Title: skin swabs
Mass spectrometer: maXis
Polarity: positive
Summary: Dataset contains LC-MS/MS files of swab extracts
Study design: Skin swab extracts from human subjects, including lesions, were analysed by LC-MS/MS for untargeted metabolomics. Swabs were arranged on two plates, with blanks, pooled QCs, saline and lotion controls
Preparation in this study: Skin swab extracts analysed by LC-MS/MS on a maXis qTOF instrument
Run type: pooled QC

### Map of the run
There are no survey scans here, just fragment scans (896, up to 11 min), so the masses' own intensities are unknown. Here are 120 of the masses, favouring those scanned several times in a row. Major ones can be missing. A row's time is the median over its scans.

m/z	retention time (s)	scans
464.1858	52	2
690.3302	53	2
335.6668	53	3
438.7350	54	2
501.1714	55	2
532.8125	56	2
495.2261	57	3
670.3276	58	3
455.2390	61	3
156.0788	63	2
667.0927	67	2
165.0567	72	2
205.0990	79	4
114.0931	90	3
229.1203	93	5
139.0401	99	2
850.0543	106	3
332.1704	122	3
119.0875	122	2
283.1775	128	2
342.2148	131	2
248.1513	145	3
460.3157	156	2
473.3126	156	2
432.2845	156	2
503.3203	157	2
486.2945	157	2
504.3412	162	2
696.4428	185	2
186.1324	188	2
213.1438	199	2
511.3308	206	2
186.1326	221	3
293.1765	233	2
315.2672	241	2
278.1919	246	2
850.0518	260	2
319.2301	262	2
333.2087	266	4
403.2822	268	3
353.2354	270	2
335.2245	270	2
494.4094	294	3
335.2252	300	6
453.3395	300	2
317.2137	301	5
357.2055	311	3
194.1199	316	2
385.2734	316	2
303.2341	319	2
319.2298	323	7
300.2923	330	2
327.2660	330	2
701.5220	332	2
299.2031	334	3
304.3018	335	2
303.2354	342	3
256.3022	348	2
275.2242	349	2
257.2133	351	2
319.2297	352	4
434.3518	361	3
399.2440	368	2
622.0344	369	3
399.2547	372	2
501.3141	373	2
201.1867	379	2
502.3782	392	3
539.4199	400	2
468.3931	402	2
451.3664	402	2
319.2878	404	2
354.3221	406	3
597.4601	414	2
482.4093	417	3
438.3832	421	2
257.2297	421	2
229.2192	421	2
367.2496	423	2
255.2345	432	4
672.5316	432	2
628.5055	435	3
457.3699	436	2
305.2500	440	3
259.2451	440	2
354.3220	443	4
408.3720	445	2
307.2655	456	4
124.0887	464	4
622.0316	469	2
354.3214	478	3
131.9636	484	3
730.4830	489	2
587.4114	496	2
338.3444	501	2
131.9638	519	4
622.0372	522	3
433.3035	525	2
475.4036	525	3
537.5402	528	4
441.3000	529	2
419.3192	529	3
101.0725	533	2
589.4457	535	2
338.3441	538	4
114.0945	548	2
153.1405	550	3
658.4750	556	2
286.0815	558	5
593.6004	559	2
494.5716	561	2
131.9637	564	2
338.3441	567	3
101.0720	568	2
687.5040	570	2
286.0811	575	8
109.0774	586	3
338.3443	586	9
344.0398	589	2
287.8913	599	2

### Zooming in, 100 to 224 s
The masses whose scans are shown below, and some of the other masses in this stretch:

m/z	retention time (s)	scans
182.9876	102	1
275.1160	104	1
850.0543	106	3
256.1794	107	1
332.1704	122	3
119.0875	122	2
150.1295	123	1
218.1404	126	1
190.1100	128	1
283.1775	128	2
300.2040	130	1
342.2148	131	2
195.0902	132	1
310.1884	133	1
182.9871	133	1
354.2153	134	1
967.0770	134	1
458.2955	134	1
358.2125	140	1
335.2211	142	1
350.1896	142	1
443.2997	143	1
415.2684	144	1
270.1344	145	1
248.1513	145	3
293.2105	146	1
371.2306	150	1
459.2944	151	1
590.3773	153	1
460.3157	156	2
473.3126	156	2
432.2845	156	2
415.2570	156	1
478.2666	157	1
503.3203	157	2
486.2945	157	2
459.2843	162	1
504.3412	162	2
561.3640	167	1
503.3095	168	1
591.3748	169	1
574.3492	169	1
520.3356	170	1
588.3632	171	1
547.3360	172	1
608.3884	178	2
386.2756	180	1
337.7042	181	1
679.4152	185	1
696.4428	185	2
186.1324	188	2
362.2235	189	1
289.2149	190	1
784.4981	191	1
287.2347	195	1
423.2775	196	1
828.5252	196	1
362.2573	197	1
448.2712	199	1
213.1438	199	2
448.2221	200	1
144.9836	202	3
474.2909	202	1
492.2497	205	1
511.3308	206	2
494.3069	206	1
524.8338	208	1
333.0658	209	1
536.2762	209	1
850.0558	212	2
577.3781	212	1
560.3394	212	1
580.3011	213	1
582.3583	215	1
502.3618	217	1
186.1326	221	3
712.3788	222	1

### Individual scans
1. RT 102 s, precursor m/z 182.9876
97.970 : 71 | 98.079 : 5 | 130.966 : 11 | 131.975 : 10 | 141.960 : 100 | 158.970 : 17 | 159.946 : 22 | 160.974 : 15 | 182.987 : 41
Reads as inorganic or metal-containing ion. This scan alone may not settle the call.

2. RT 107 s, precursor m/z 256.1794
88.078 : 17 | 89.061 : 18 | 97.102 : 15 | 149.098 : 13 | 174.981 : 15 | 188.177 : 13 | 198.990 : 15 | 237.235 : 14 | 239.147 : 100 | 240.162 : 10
Small ions: 97.102 C7H13+.

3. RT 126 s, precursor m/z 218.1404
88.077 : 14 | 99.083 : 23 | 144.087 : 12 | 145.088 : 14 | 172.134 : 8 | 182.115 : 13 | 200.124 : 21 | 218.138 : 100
Ion formula probably C10H20NO4+. This scan alone may not settle the call.

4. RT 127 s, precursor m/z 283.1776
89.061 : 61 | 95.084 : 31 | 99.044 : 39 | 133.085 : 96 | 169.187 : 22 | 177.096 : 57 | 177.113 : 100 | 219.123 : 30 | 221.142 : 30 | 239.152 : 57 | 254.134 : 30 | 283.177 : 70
Tentatively Hexaethylene glycol, OCCOCCOCCOCCOCCOCCO (C12H26O7, [M+H]+).
Annotated peaks: 89.061 C4H9O2+ (loss of C8H18O5); 95.084 C7H11+; 99.044 C5H7O2+; 133.085 C6H13O3+ (loss of C6H14O4); 177.113 C8H17O4+ (loss of C4H10O3); 219.123 C10H19O5+; 283.177 C12H27O7+ (precursor)
Ranked candidates for C12H26O7 [M+H]+: 0.61 Hexaethylene glycol, OCCOCCOCCOCCOCCOCCO; 0.39 not listed

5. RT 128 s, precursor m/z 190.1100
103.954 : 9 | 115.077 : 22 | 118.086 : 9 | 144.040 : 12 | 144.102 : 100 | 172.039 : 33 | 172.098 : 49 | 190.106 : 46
Ion formula probably C8H16NO4+. Likely class: Carboxylic acids and derivatives.
Annotated peaks: 115.077 C6H11O2+ (loss of C2H5NO2); 118.086 C5H12NO2+ (loss of C3H4O2); 144.102 C7H14NO2+ (loss of CH2O2); 172.098 C8H14NO3+ (loss of H2O); 190.106 C8H16NO4+ (precursor)

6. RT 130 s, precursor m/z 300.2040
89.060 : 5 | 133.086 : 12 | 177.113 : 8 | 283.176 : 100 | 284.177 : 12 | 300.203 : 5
Elutes with scan 4, and together they fit one molecule, C12H26O7, as [M+H]+ there and [M+NH4]+ here. Best structure, with high confidence: Hexaethylene glycol, OCCOCCOCCOCCOCCOCCO (C12H26O7, [M+NH4]+). Likely class: Organooxygen compounds.
Annotated peaks: 89.060 C4H9O2+; 133.086 C6H13O3+; 283.176 C12H27O7+ (loss of NH3); 300.203 C12H30NO7+ (precursor)
Ranked candidates for C12H26O7 [M+NH4]+: 0.96 Hexaethylene glycol, OCCOCCOCCOCCOCCOCCO; 0.04 not listed

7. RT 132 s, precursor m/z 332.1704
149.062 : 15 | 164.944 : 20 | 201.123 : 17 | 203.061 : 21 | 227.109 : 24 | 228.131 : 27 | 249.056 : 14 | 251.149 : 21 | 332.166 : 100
Ion formula probably C13H27NNaO7+. This ion alone may not settle the call.

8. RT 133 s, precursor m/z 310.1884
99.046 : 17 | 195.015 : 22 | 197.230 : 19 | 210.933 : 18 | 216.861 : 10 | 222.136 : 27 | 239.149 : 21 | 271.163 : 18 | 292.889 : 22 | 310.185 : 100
Ion formula probably C13H28NO7+. This scan alone may not settle the call.

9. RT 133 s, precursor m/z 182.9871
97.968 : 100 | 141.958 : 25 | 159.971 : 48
Probably not a sample metabolite as such: iron adduct ion, FeC5H7N2O2+.

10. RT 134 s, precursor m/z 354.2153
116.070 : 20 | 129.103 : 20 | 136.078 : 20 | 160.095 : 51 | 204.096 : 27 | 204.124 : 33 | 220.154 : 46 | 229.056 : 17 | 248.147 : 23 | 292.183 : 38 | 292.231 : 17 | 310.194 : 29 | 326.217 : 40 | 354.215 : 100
Composition C15H32NO8+; not identified further. This scan alone may not settle the call.

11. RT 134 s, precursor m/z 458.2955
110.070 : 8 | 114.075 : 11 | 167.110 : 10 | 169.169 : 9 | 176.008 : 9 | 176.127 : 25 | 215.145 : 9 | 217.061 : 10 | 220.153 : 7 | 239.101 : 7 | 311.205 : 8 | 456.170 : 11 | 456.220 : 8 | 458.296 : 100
Ion formula probably C20H44NO10+. This scan alone may not settle the call.

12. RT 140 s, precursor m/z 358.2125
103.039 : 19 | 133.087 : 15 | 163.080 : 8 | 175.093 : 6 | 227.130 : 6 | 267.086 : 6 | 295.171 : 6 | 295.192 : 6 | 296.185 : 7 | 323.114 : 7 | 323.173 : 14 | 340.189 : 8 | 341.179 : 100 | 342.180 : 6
Ion formula probably C15H28N5O5+. This scan alone may not settle the call.
Annotated peaks: 103.039 C4H7O3+; 133.087 C6H13O3+; 323.173 C15H23N4O4+ (loss of H2O + NH3); 341.179 C15H25N4O5+ (loss of NH3)

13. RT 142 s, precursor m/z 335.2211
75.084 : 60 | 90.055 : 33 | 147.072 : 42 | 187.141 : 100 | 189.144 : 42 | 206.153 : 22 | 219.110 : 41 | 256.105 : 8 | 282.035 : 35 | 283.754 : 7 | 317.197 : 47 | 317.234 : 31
Ion formula probably C15H31N2O6+. This scan alone may not settle the call.

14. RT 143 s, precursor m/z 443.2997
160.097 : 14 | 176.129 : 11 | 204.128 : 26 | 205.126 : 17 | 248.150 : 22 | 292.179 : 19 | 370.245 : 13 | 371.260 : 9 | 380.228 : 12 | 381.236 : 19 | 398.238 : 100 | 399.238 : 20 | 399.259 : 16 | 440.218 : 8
Precursor loses C2H7N to 398.238.

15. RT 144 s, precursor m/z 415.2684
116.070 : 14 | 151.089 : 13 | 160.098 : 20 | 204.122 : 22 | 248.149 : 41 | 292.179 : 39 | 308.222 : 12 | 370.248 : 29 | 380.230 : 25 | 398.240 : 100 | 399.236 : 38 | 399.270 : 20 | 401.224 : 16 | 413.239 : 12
Ion formula probably C17H39N2O9+.
Annotated peaks: 116.070 C5H10NO2+; 160.098 C7H14NO3+; 204.122 C9H18NO4+; 380.230 C17H34NO8+ (loss of H2O + NH3); 398.240 C17H36NO9+ (loss of NH3); 399.236 C16H35N2O9+ (loss of CH4)
Ranked candidates for C17H35NO9 [M+NH4]+: 0.06 O=CNCCOCCOCCOCCOCCOCCOCCOCCO (in silico); 0.06 O=CN(CCOCCOCCOCCO)CCOCCOCCOCCO (in silico); 0.88 not listed

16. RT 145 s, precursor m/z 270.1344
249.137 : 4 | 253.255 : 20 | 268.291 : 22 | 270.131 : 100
Composition C11H21NNaO5+; not identified further. This ion alone may not settle the call.

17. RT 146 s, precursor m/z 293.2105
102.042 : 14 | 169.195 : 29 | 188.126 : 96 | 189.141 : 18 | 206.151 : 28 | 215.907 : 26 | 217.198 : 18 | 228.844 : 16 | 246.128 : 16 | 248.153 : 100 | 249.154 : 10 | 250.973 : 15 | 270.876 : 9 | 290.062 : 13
Precursor loses C2H7N to 248.153. Small ions: 169.195 C12H25+.

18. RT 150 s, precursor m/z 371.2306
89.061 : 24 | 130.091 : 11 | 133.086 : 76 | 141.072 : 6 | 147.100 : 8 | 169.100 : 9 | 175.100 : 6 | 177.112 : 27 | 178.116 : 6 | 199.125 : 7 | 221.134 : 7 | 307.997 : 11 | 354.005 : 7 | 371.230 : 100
Composition C16H35O9+; not identified further. This scan alone may not settle the call.
Annotated peaks: 89.061 C4H9O2+; 133.086 C6H13O3+; 147.100 C7H15O3+; 169.100 C13H13+; 177.112 C8H17O4+ (loss of C8H18O5); 371.230 C16H35O9+ (precursor)

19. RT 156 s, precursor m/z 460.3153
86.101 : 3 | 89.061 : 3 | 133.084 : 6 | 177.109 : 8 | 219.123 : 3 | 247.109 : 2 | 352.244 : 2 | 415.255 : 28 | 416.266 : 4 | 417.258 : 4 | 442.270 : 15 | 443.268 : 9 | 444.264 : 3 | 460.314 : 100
Precursor loses C2H7N to 415.255. Small ions: 89.061 C4H9O2+.

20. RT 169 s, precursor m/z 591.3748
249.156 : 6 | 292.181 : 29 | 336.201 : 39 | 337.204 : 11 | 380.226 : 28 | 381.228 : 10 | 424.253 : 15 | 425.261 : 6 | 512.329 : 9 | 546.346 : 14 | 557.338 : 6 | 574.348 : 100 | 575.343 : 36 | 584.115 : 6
Precursor loses NH3 to 574.348. Candidate ion formulas, none certain: C31H51N4O7+, score 0.47.

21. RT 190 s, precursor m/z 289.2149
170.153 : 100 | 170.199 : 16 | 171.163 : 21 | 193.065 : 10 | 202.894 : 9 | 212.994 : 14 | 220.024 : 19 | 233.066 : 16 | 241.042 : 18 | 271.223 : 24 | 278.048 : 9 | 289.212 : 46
Likely formula C14H28N2O4 ([M+H]+, ion C14H29N2O4+). This scan alone may not settle the call.
Annotated peaks: 170.153 C10H20NO+ (loss of C4H9NO3); 289.212 C14H29N2O4+ (precursor)
Ranked candidates for C14H28N2O4 [M+H]+: 0.33 2-[2-hydroxyethyl-[2-(octanoylamino)ethyl]amino]acetic acid, CCCCCCCC(=O)NCCN(CCO)CC(=O)O; 0.67 not listed

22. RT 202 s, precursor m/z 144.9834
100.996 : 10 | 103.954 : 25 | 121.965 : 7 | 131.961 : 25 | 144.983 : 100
Ion formula probably C5H2N2NaS+.

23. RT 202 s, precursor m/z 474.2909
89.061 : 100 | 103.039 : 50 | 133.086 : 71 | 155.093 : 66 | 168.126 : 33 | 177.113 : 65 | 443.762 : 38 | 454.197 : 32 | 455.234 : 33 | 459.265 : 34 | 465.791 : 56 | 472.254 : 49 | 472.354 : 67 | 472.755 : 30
Small ions: 89.061 C4H9O2+. Possible markers: 89.061 (polyethylene glycol unit).

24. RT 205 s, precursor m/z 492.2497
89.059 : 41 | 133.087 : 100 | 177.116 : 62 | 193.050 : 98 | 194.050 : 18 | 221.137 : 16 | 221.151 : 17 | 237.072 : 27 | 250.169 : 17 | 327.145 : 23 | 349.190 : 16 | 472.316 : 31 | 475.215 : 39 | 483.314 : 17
Composition C22H38NO11+; not identified further. Likely class: Benzene and substituted derivatives. This scan alone may not settle the call.
Annotated peaks: 89.059 C4H9O2+; 133.087 C6H13O3+; 193.050 C10H9O4+; 221.137 C10H21O5+; 221.151 C14H21O2+; 327.145 C16H23O7+ (loss of C6H15NO4); 475.215 C22H35O11+ (loss of NH3)

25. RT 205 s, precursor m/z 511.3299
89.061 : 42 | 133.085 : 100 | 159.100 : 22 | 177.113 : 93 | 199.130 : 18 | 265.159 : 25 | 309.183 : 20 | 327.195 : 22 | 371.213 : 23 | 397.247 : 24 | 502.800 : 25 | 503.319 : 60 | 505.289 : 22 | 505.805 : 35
Small ions: 89.061 C4H9O2+. Possible markers: 89.061 (polyethylene glycol unit).

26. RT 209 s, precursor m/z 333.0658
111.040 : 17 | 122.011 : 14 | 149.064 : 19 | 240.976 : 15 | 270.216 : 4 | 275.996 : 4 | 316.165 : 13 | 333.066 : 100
Ion formula probably C12H14N4NaO4S+. This ion alone may not settle the call.

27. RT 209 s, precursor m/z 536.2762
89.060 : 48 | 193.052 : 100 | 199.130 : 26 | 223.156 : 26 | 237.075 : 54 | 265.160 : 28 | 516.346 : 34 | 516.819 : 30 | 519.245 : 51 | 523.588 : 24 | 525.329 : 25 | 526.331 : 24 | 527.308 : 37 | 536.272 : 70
Ion formula probably C24H42NO12+. Likely class: Benzene and substituted derivatives. This scan alone may not settle the call.
Annotated peaks: 89.060 C4H9O2+; 237.075 C12H13O5+; 265.160 C19H21O+; 519.245 C24H39O12+ (loss of NH3); 536.272 C24H42NO12+ (precursor)

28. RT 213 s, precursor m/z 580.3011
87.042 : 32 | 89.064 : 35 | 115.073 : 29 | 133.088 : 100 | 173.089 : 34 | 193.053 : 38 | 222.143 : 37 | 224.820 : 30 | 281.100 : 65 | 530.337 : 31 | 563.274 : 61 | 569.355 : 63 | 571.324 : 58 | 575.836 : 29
Composition C26H46NO13+; not identified further. This scan alone may not settle the call.

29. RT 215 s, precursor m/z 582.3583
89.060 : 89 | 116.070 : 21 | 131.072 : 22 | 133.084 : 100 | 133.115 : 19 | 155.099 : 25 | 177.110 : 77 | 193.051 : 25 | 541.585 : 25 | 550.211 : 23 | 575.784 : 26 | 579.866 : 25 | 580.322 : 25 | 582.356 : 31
Small ions: 116.070 C5H10NO2+, 89.060 C4H9O2+. Possible markers: 89.060 (polyethylene glycol unit).

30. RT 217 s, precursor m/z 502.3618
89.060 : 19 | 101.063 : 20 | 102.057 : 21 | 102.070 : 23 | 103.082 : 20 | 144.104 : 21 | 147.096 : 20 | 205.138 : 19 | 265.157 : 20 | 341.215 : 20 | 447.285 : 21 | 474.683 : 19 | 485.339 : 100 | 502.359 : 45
Small ions: 89.060 C4H9O2+. Possible markers: 89.060 (polyethylene glycol unit).

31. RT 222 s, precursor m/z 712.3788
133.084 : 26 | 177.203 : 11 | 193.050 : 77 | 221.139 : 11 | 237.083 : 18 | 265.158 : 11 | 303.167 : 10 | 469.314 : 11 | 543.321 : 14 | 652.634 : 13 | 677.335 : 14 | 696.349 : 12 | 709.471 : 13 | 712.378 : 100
Ion formula probably C32H58NO16+. This scan alone may not settle the call.
Annotated peaks: 133.084 C6H13O3+; 193.050 C10H9O4+; 221.139 C10H21O5+; 265.158 C19H21O+; 469.314 C26H45O7+; 543.321 C28H47O10+ (loss of C4H11NO6); 677.335 C32H53O15+ (loss of H2O + NH3); 696.349 C31H54NO16+ (loss of CH4); 712.378 C32H58NO16+ (precursor)

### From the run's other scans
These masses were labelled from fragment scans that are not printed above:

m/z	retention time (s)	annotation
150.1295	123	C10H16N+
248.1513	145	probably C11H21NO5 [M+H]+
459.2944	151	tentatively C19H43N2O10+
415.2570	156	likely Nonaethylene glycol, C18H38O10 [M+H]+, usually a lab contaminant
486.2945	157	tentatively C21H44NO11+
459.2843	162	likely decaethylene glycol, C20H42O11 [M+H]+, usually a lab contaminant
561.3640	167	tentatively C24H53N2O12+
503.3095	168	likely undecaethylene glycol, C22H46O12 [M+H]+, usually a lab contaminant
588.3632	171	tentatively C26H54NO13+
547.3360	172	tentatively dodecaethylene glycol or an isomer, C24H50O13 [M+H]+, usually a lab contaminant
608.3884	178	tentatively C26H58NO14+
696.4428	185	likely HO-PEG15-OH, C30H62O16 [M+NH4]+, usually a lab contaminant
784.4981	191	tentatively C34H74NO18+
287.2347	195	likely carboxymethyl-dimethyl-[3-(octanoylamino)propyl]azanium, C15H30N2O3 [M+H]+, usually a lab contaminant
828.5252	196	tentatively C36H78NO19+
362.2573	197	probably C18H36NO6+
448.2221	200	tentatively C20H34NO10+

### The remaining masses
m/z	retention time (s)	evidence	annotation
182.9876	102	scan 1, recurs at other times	probably an inorganic or metal-containing ion (perhaps background, or a peak's tail)
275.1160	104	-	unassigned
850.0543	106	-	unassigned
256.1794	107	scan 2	unassigned
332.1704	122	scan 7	tentatively C13H27NNaO7+
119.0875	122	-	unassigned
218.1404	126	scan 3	tentatively C10H20NO4+
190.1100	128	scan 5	tentatively C8H16NO4+
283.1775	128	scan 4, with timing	probably [M+H]+ of the molecule that gives 300.2040 (Hexaethylene glycol), usually a lab contaminant
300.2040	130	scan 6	Hexaethylene glycol, C12H26O7 [M+NH4]+, usually a lab contaminant
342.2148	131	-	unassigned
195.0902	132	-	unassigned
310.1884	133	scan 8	tentatively C13H28NO7+
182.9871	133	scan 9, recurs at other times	probably an iron adduct ion (perhaps background, or a peak's tail)
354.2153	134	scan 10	probably C15H32NO8+
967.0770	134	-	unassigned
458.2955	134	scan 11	tentatively C20H44NO10+
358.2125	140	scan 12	tentatively C15H28N5O5+
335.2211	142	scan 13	tentatively C15H31N2O6+
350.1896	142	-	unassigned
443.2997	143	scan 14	unassigned
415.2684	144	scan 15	tentatively C17H39N2O9+
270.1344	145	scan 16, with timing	probably [M+Na]+ of the molecule that gives 248.1513 (C11H21NO5)
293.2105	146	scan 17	unassigned
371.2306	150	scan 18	probably C16H35O9+, in a PEG-type series, so probably a contaminant
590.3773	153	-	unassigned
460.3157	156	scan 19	unassigned
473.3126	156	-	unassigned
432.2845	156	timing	probably [M+NH4]+ of the molecule that gives 415.2570 (likely Nonaethylene glycol), usually a lab contaminant
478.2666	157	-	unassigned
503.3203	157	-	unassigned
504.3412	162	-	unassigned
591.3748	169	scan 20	unassigned
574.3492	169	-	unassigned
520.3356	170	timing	probably [M+NH4]+ of the molecule that gives 503.3095 (likely undecaethylene glycol), usually a lab contaminant
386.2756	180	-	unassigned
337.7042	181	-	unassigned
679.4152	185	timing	probably [M+H]+ of the molecule that gives 696.4428 (likely HO-PEG15-OH), usually a lab contaminant
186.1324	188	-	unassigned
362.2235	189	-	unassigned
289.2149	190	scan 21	probably C14H28N2O4 [M+H]+
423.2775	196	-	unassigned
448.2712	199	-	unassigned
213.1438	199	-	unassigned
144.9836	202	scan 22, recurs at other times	tentatively C5H2N2NaS+ (perhaps background, or a peak's tail)
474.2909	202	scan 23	unassigned
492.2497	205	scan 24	probably C22H38NO11+
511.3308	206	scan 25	unassigned
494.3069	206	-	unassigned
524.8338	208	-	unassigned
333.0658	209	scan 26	tentatively C12H14N4NaO4S+
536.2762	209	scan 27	tentatively C24H42NO12+
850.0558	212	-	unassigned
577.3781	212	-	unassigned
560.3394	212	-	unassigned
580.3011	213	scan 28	probably C26H46NO13+
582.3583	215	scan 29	unassigned
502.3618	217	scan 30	unassigned
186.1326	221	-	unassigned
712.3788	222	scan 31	tentatively C32H58NO16+

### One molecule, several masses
- At 130 s, 2 masses probably come from one molecule, Hexaethylene glycol (C12H26O7), usually a lab contaminant: 300.2040 [M+NH4]+ and 283.1775 [M+H]+.
- At 145 s, 2 masses probably come from one molecule, C11H21NO5: 248.1513 [M+H]+ and 270.1344 [M+Na]+.
- At 156 s, 2 masses probably come from one molecule, likely Nonaethylene glycol (C18H38O10), usually a lab contaminant: 415.2570 [M+H]+ and 432.2845 [M+NH4]+.
- At 168 s, 2 masses probably come from one molecule, likely undecaethylene glycol (C22H46O12), usually a lab contaminant: 503.3095 [M+H]+ and 520.3356 [M+NH4]+.
- At 185 s, 2 masses probably come from one molecule, likely HO-PEG15-OH (C30H62O16), usually a lab contaminant: 696.4428 [M+NH4]+ and 679.4152 [M+H]+.